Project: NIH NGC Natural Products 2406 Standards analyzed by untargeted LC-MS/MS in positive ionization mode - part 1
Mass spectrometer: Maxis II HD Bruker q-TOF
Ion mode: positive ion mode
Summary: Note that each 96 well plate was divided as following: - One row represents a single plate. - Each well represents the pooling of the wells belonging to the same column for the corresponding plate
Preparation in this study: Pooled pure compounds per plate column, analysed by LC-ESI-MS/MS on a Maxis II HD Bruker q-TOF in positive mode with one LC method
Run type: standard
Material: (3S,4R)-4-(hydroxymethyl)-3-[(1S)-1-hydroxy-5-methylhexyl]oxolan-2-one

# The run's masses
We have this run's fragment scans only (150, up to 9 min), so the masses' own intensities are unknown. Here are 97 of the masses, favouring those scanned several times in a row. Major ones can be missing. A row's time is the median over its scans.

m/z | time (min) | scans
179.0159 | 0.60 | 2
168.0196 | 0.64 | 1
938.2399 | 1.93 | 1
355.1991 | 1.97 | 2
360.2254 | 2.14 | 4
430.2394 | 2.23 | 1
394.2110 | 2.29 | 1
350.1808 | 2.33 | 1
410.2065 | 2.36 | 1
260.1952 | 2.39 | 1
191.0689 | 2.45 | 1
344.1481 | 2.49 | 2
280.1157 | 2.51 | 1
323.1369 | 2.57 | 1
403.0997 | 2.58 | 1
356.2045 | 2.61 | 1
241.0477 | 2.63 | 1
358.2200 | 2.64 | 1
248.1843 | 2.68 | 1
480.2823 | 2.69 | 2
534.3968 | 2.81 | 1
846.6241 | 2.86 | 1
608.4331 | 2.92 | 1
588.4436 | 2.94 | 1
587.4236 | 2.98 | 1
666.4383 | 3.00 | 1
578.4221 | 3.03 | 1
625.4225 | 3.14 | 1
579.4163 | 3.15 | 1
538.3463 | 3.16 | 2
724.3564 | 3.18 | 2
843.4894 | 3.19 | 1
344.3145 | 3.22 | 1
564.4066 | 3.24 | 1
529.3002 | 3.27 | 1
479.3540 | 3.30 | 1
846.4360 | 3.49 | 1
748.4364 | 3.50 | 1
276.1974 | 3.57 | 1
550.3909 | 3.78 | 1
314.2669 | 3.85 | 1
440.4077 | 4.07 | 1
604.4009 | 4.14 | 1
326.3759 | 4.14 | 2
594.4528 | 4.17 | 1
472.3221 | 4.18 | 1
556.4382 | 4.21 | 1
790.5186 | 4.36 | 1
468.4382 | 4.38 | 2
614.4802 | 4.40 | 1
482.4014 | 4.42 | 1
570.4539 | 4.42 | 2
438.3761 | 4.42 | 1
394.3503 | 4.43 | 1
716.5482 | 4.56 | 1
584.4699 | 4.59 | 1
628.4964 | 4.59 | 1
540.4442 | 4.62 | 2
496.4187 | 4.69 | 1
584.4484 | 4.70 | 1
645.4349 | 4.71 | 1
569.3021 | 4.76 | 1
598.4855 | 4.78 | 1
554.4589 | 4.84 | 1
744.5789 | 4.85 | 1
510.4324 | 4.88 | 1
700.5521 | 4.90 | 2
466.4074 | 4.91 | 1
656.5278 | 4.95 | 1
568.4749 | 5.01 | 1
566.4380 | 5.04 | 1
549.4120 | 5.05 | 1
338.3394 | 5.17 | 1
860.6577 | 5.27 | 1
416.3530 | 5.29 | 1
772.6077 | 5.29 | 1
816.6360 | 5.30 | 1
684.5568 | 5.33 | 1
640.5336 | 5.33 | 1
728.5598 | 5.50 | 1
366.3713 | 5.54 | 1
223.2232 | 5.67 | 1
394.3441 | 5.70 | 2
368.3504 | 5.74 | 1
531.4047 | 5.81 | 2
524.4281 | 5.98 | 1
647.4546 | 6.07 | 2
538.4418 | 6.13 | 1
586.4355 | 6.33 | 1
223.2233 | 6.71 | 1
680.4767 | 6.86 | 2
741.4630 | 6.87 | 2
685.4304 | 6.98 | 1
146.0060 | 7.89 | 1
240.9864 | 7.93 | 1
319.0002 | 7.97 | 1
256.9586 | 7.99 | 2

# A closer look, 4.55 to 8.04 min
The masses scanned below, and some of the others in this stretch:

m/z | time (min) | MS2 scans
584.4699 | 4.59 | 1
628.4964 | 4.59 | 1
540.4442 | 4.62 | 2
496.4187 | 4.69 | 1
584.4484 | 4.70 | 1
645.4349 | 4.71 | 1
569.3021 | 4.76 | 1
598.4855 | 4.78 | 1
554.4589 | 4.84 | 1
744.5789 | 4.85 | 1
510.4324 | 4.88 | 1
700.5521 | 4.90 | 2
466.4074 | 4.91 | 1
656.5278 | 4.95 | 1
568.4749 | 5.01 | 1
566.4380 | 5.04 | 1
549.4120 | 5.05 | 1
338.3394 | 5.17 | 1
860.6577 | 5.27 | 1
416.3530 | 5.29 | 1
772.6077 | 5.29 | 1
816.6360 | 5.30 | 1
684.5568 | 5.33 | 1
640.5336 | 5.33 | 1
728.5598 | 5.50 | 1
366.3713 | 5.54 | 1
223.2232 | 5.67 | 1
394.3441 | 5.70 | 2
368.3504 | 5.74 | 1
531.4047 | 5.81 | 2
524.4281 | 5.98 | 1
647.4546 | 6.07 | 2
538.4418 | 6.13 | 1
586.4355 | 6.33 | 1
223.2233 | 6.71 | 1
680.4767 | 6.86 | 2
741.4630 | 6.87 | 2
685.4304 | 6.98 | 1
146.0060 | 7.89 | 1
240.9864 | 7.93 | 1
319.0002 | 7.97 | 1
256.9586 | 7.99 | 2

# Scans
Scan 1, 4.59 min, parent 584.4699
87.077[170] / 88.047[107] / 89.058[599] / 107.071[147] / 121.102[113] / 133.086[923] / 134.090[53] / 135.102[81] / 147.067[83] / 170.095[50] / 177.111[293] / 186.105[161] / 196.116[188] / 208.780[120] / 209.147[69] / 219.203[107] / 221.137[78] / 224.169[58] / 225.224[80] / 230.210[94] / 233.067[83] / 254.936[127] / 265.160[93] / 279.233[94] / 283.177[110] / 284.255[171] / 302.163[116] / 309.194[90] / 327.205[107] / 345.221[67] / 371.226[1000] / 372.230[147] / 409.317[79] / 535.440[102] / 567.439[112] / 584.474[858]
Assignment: [M+NH4]+ of C30H62O9; probably CCCCCCCCCCCCCCOCCOCCOCCOCCOCCOCCOCCOCCO or a near isomer. (p = 0.70).
Peak assignments: 584.474 C30H66NO9+ (precursor) | 409.317 C21H45O7+ | 371.226 C16H35O9+ | 327.205 C14H31O8+ | 284.255 C17H34NO2+ | 283.177 C12H27O7+ | 279.233 C18H31O2+ | 230.210 C13H28NO2+ | 221.137 C10H21O5+ | 177.111 C8H17O4+ | 170.095 C12H12N+ | 147.067 C6H11O4+ | 135.102 C6H15O3+ | 133.086 C6H13O3+ | 121.102 C9H13+ | 107.071 C4H11O3+

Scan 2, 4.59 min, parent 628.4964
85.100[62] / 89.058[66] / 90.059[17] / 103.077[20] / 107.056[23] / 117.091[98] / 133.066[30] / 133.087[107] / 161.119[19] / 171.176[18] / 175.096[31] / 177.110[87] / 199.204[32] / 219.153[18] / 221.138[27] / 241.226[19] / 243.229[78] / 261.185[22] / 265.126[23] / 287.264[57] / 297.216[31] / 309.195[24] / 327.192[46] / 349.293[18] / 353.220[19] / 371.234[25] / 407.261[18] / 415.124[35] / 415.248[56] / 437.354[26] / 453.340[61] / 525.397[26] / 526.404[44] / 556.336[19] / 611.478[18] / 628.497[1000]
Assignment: Best ion formula, uncertain: C32H70NO10+. (p = 0.58).
Peak assignments: 628.497 C32H70NO10+ (precursor) | 611.478 C32H67O10+ loss of NH3 | 526.404 C30H56NO6+ | 525.397 C27H57O9+ | 453.340 C23H49O8+ | 349.293 C19H41O5+ | 265.126 C11H21O7+ | 261.185 C17H25O2+ | 221.138 C10H21O5+ | 199.204 C13H27O+ | 177.110 C8H17O4+ | 175.096 C8H15O4+ | 161.119 C8H17O3+ | 133.087 C6H13O3+ | 133.066 C9H9O+ | 117.091 C6H13O2+ | 103.077 C5H11O2+ | 89.058 C4H9O2+ | 85.100 C6H13+

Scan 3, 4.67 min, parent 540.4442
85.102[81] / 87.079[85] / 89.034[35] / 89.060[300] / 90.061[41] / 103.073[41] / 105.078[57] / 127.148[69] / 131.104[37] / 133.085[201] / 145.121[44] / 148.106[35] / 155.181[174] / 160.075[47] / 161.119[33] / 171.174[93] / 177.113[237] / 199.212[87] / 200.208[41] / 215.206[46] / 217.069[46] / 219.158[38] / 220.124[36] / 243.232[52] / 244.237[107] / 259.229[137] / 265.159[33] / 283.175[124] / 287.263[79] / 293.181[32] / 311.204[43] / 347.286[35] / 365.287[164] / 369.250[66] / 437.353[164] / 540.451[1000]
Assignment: Best ion formula, uncertain: C28H62NO8+. (p = 0.58).
Peak assignments: 540.451 C28H62NO8+ (precursor) | 369.250 C17H37O8+ | 365.287 C19H41O6+ | 311.204 C14H31O7+ | 283.175 C12H27O7+ | 243.232 C15H31O2+ | 219.158 C11H23O4+ | 171.174 C11H23O+ | 161.119 C8H17O3+ | 160.075 C10H10NO+ | 155.181 C11H23+ | 145.121 C8H17O2+ | 127.148 C9H19+ | 103.073 C5H11O2+ | 87.079 C5H11O+ | 85.102 C6H13+

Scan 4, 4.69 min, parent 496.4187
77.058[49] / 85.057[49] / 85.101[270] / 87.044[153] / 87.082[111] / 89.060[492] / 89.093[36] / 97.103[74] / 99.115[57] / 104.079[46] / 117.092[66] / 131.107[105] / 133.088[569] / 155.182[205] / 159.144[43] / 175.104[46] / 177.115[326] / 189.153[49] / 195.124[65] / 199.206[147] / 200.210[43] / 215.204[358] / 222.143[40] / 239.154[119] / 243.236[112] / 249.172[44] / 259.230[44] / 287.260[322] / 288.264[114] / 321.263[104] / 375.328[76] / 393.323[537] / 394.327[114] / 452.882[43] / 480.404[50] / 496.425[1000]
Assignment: Best ion formula, uncertain: C26H58NO7+. (p = 0.58).
Peak assignments: 496.425 C26H58NO7+ (precursor) | 393.323 C21H45O6+ | 321.263 C17H37O5+ | 199.206 C13H27O+ | 195.124 C8H19O5+ | 131.107 C7H15O2+ | 117.092 C6H13O2+ | 99.115 C7H15+ | 97.103 C7H13+ | 87.082 C5H11O+ | 87.044 C4H7O2+ | 85.101 C6H13+ | 77.058 C3H9O2+

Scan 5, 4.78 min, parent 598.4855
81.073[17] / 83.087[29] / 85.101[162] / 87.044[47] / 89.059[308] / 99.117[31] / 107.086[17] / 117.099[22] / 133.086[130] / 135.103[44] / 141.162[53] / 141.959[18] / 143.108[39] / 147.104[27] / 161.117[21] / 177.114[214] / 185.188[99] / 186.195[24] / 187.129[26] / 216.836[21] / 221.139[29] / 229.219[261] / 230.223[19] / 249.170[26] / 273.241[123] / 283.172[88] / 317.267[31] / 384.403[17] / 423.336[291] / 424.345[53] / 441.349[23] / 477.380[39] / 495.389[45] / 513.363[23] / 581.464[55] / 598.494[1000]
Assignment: Likely formula C31H64O9 ([M+NH4]+, ion C31H68NO9+). (p = 0.75).
Candidates for C31H64O9 [M+NH4]+, with the chance of each: CCCCCCCCCCCCCCCOCCOCCOCCOCCOCCOCCOCCOCCO: 44% | CCCCCCCCCCOCCOCCOCCOCCOCCOCCOCCOCCOCCCCC: 5% | CCCCCCCCOCCOCCOCCOCCOCCOCCOCCOCCOCCCCCCC: 3% | not listed: 48%
Peak assignments: 598.494 C31H68NO9+ (precursor) | 581.464 C31H65O9+ loss of NH3 | 495.389 C26H55O8+ | 423.336 C22H47O7+ | 317.267 C18H37O4+ | 273.241 C16H33O3+ | 249.170 C12H25O5+ | 185.188 C12H25O+ | 161.117 C8H17O3+ | 143.108 C8H15O2+ | 141.162 C10H21+ | 135.103 C6H15O3+ | 107.086 C8H11+ | 99.117 C7H15+ | 87.044 C4H7O2+ | 85.101 C6H13+ | 83.087 C6H11+

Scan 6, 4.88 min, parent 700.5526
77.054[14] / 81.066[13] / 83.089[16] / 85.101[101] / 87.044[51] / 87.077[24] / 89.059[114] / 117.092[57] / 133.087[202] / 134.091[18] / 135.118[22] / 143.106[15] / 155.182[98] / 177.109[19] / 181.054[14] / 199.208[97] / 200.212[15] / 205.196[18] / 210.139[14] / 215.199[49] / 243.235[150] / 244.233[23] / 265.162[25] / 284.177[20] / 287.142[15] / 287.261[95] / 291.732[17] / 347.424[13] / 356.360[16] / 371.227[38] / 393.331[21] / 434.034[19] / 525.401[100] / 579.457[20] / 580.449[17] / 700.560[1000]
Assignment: Best ion formula, uncertain: C36H78NO11+. (p = 0.58).
Peak assignments: 700.560 C36H78NO11+ (precursor) | 525.401 C27H57O9+ | 371.227 C16H35O9+ | 265.162 C12H25O6+ | 215.199 C13H27O2+ | 205.196 C15H25+ | 199.208 C13H27O+ | 143.106 C8H15O2+ | 135.118 C10H15+ | 133.087 C6H13O3+ | 117.092 C6H13O2+ | 89.059 C4H9O2+ | 87.044 C4H7O2+ | 85.101 C6H13+

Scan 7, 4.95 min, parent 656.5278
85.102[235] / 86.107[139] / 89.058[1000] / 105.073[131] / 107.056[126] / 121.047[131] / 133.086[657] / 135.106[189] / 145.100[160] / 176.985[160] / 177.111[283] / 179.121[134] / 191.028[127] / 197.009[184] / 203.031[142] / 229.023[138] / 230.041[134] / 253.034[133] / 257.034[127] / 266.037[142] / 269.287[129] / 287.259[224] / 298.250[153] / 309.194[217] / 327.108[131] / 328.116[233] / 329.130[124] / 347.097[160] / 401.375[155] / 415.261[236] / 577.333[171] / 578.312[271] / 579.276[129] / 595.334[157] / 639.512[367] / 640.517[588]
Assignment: Best ion formula, uncertain: C41H70NO5+. This scan alone may not settle the call.

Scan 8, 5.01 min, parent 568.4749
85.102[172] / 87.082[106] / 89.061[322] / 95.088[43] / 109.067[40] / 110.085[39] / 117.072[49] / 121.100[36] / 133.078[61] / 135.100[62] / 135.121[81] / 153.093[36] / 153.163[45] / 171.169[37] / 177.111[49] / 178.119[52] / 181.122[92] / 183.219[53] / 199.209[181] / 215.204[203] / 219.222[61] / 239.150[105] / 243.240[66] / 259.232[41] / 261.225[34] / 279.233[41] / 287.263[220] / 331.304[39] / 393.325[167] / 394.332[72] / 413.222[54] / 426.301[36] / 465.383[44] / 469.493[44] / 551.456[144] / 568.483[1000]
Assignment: Best ion formula, uncertain: C30H66NO8+. This scan alone may not settle the call. (p = 0.69).
Peak assignments: 568.483 C30H66NO8+ (precursor) | 551.456 C30H63O8+ loss of NH3 | 465.383 C25H53O7+ | 426.301 C20H44NO8+ | 393.325 C21H45O6+ | 279.233 C18H31O2+ | 239.150 C10H23O6+ | 181.122 C11H17O2+ | 153.163 C11H21+ | 135.100 C6H15O3+ | 121.100 C9H13+ | 87.082 C5H11O+ | 85.102 C6H13+

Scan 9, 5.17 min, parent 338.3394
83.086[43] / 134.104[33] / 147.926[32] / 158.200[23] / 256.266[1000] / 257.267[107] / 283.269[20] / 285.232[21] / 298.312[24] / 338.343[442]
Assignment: [M+H]+ of C22H43NO; probably N-cyclohexylhexadecanamide, CCCCCCCCCCCCCCCC(=O)NC1CCCCC1 or a near isomer. (p = 0.74). Class: Fatty Acyls.
Peak assignments: 338.343 C22H44NO+ (precursor) | 256.266 C16H34NO+ loss of C6H10 | 83.086 C6H11+

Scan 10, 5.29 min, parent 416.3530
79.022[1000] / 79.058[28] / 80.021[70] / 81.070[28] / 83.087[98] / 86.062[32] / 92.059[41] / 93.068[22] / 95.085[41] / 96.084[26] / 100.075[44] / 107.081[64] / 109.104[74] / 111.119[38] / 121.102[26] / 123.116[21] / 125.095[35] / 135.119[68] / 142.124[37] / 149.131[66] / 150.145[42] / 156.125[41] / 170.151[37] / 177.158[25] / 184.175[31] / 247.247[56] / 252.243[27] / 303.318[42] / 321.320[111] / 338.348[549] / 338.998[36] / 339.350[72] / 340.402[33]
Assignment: Best ion formula, uncertain: C27H46NO2+. This scan alone may not settle the call. Some main peaks are unassigned, so the spectrum may be mixed.

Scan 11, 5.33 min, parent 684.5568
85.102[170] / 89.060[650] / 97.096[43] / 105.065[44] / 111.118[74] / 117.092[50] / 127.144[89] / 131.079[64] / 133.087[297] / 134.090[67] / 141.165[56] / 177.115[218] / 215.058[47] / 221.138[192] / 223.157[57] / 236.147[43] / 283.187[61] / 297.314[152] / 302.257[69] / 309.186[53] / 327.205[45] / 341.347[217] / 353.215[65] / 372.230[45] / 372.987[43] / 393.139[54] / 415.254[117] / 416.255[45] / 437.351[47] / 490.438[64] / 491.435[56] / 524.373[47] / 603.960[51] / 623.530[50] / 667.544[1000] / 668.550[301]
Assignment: Best ion formula, uncertain: C36H78NO10+. (p = 0.85). Class: Organooxygen compounds.
Peak assignments: 491.435 C28H59O6+ | 437.351 C23H49O7+ | 415.254 C18H39O10+ | 297.314 C20H41O+ | 283.187 C16H27O4+ | 236.147 C10H22NO5+ | 141.165 C10H21+ | 117.092 C6H13O2+ | 111.118 C8H15+ | 85.102 C6H13+

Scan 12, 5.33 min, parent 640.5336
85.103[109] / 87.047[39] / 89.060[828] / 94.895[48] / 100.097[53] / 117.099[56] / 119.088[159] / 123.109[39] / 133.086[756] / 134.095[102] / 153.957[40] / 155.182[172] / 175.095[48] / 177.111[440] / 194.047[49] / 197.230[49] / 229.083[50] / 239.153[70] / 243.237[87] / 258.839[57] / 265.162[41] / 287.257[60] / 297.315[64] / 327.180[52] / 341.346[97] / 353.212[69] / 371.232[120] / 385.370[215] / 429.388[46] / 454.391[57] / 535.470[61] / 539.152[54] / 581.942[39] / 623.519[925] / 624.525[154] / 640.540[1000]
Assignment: Likely formula C34H70O9 ([M+NH4]+, ion C34H74NO9+). (p = 0.75).
Candidates for C34H70O9 [M+NH4]+, with the chance of each: CCCCCCCCCCCCCCCCCCOCCOCCOCCOCCOCCOCCOCCOCCO: 38% | not listed: 62%
Peak assignments: 640.540 C34H74NO9+ (precursor) | 371.232 C16H35O9+ | 297.315 C20H41O+ | 287.257 C17H35O3+ | 265.162 C12H25O6+ | 175.095 C8H15O4+ | 85.103 C6H13+

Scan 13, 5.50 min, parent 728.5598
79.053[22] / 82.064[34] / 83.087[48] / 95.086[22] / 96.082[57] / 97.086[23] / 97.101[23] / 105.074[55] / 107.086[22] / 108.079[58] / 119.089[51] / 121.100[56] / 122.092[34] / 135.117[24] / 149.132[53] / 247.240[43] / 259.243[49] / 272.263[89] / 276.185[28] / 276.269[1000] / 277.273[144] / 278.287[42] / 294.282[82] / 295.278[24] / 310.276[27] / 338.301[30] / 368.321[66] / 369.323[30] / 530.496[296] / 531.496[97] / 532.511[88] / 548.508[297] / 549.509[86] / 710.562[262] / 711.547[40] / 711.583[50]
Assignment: Probably HexCer 35:2;O3, C41H77NO9, as [M+H]+. (p = 0.75).
Peak assignments: 710.562 C41H76NO8+ loss of H2O | 548.508 C35H66NO3+ | 532.511 C35H66NO2+ | 530.496 C35H64NO2+ | 294.282 C19H36NO+ | 278.287 C19H36N+ | 276.269 C19H34N+ | 259.243 C19H31+ | 247.240 C18H31+ | 149.132 C11H17+ | 121.100 C9H13+ | 108.079 C7H10N+ | 96.082 C6H10N+ | 83.087 C6H11+

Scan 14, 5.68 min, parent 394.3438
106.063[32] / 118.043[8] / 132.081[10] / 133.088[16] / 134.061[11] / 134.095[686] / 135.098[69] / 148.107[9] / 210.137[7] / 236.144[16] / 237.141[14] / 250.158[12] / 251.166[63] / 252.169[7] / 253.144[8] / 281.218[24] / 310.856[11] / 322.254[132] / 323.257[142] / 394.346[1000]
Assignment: Tentatively DODPA, CC(C)(C)CC(C)(C)c1ccc(Nc2ccc(C(C)(C)CC(C)(C)C)cc2)cc1 (C28H43N, [M+H]+). (p = 0.69).
Candidates for C28H43N [M+H]+, with the chance of each: DODPA, CC(C)(C)CC(C)(C)c1ccc(Nc2ccc(C(C)(C)CC(C)(C)C)cc2)cc1: 69% | CCCCCC(C)(C)c1ccc(Nc2ccc(C(C)(C)CCCCC)cc2)cc1: 12% | CCC(C)(C)C(C)(C)c1ccc(Nc2ccc(C(C)(C)C(C)(C)CC)cc2)cc1: 4% | not listed: 15%
Peak assignments: 394.346 C28H44N+ (precursor) | 322.254 C23H32N+ loss of C5H12 | 134.095 C9H12N+

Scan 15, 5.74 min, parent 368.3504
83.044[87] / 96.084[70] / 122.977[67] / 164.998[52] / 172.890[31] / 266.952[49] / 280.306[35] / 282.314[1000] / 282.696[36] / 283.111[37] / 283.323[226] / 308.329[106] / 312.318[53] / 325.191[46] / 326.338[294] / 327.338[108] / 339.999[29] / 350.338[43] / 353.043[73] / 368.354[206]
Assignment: Composition C23H46NO2+; not identified further. (p = 0.99).
Peak assignments: 368.354 C23H46NO2+ (precursor) | 350.338 C23H44NO+ loss of H2O | 308.329 C21H42N+ loss of C2H4O2 | 282.314 C19H40N+ loss of C4H6O2

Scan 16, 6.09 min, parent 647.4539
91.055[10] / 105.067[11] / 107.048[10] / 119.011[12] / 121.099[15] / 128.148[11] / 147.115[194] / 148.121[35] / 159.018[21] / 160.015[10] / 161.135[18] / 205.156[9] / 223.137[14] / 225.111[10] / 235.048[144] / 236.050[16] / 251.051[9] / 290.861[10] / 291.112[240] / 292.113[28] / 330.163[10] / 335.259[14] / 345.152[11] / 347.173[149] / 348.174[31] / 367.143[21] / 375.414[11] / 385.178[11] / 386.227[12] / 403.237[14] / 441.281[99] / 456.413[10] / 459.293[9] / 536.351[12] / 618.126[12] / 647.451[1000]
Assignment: Tentatively Irgafos 168, CC(C)(C)c1ccc(OP(Oc2ccc(C(C)(C)C)cc2C(C)(C)C)Oc2ccc(C(C)(C)C)cc2C(C)(C)C)c(C(C)(C)C)c1 (C42H63O3P, [M+H]+).

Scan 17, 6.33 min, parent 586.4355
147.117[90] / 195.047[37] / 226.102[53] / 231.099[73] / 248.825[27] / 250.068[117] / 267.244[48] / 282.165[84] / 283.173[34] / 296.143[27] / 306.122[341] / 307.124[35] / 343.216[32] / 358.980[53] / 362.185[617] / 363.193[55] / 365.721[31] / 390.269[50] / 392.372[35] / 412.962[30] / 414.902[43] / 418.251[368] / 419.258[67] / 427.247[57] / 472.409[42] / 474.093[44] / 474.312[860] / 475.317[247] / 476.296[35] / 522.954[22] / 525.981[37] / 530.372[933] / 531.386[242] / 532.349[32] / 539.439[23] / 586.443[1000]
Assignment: Likely formula C36H60NO3P ([M+H]+, ion C36H61NO3P+). (p = 0.81). Class: Benzene and substituted derivatives.
Candidates for C36H60NO3P [M+H]+, with the chance of each: CCCCN(CCCC)P(=O)(Oc1ccc(C(C)(C)C)cc1C(C)(C)C)Oc1ccc(C(C)(C)C)cc1C(C)(C)C (in silico): 11% | CC(C)(C)c1cc(C(C)(C)C)c(OP(N)(=O)Oc2c(C(C)(C)C)cc(C(C)(C)C)cc2C(C)(C)C)c(C(C)(C)C)c1 (in silico): 3% | not listed: 86%
Peak assignments: 586.443 C36H61NO3P+ (precursor) | 530.372 C32H53NO3P+ loss of C4H8 | 474.312 C28H45NO3P+ | 418.251 C24H37NO3P+ | 362.185 C20H29NO3P+ | 306.122 C16H21NO3P+ | 147.117 C11H15+

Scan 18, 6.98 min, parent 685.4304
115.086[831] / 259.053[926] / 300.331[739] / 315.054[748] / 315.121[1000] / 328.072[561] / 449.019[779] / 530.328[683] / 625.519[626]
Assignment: Best ion formula, uncertain: C42H63NaO4P+. This ion alone may not settle the call.

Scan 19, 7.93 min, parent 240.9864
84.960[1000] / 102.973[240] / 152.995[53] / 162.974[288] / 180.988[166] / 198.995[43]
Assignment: Reads as inorganic or metal-containing ion. (p = 0.80)

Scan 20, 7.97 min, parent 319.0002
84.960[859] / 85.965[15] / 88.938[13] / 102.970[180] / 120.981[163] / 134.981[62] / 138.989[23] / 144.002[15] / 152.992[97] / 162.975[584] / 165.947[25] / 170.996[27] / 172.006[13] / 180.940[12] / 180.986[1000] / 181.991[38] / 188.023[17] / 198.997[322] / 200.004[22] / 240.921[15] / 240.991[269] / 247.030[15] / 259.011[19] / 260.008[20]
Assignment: Reads as inorganic or metal-containing ion. (p = 0.80)

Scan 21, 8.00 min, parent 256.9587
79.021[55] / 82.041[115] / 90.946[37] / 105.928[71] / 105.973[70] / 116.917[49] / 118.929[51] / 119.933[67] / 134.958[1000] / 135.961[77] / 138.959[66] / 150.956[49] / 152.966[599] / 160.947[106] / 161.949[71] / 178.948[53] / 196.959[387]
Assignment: Reads as inorganic or metal-containing ion. (p = 0.80)

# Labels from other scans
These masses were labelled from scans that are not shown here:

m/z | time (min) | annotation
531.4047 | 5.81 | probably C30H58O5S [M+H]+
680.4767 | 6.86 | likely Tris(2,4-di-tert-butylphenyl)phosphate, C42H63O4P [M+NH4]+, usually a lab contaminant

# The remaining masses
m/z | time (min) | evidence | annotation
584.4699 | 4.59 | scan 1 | likely CCCCCCCCCCCCCCOCCOCCOCCOCCOCCOCCOCCOCCO or an isomer, C30H62O9 [M+NH4]+, usually a lab contaminant
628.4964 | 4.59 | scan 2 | tentatively C32H70NO10+
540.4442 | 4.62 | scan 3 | tentatively C28H62NO8+
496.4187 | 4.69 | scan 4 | tentatively C26H58NO7+
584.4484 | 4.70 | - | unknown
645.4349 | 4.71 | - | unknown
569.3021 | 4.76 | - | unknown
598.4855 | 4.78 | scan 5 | probably C31H64O9 [M+NH4]+
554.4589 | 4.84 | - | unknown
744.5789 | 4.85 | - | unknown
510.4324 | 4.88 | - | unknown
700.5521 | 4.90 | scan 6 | tentatively C36H78NO11+
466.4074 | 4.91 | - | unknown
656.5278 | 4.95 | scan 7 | tentatively C41H70NO5+
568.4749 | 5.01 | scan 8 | tentatively C30H66NO8+
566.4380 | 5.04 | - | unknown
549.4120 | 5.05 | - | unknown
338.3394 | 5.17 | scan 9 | likely N-cyclohexylhexadecanamide or an isomer, C22H43NO [M+H]+, usually a lab contaminant
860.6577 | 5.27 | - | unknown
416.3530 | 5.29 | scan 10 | tentatively C27H46NO2+ (the spectrum may be mixed)
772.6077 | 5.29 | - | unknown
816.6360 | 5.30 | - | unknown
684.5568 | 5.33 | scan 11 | tentatively C36H78NO10+
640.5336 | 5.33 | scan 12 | probably C34H70O9 [M+NH4]+
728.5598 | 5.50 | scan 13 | likely HexCer 35:2;O3, C41H77NO9 [M+H]+
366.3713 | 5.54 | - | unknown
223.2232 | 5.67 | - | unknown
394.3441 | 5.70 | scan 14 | tentatively DODPA, C28H43N [M+H]+, usually a lab contaminant
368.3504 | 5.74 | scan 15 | C23H46NO2+
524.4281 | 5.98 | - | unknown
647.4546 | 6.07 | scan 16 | tentatively Irgafos 168, C42H63O3P [M+H]+, usually a lab contaminant
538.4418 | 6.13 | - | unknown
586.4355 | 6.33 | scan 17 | probably C36H60NO3P [M+H]+
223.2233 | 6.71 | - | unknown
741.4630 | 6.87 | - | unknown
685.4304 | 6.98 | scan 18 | tentatively C42H63NaO4P+
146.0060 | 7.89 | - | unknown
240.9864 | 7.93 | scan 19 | probably an inorganic or metal-containing ion
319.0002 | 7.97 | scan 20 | probably an inorganic or metal-containing ion
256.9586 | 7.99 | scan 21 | probably an inorganic or metal-containing ion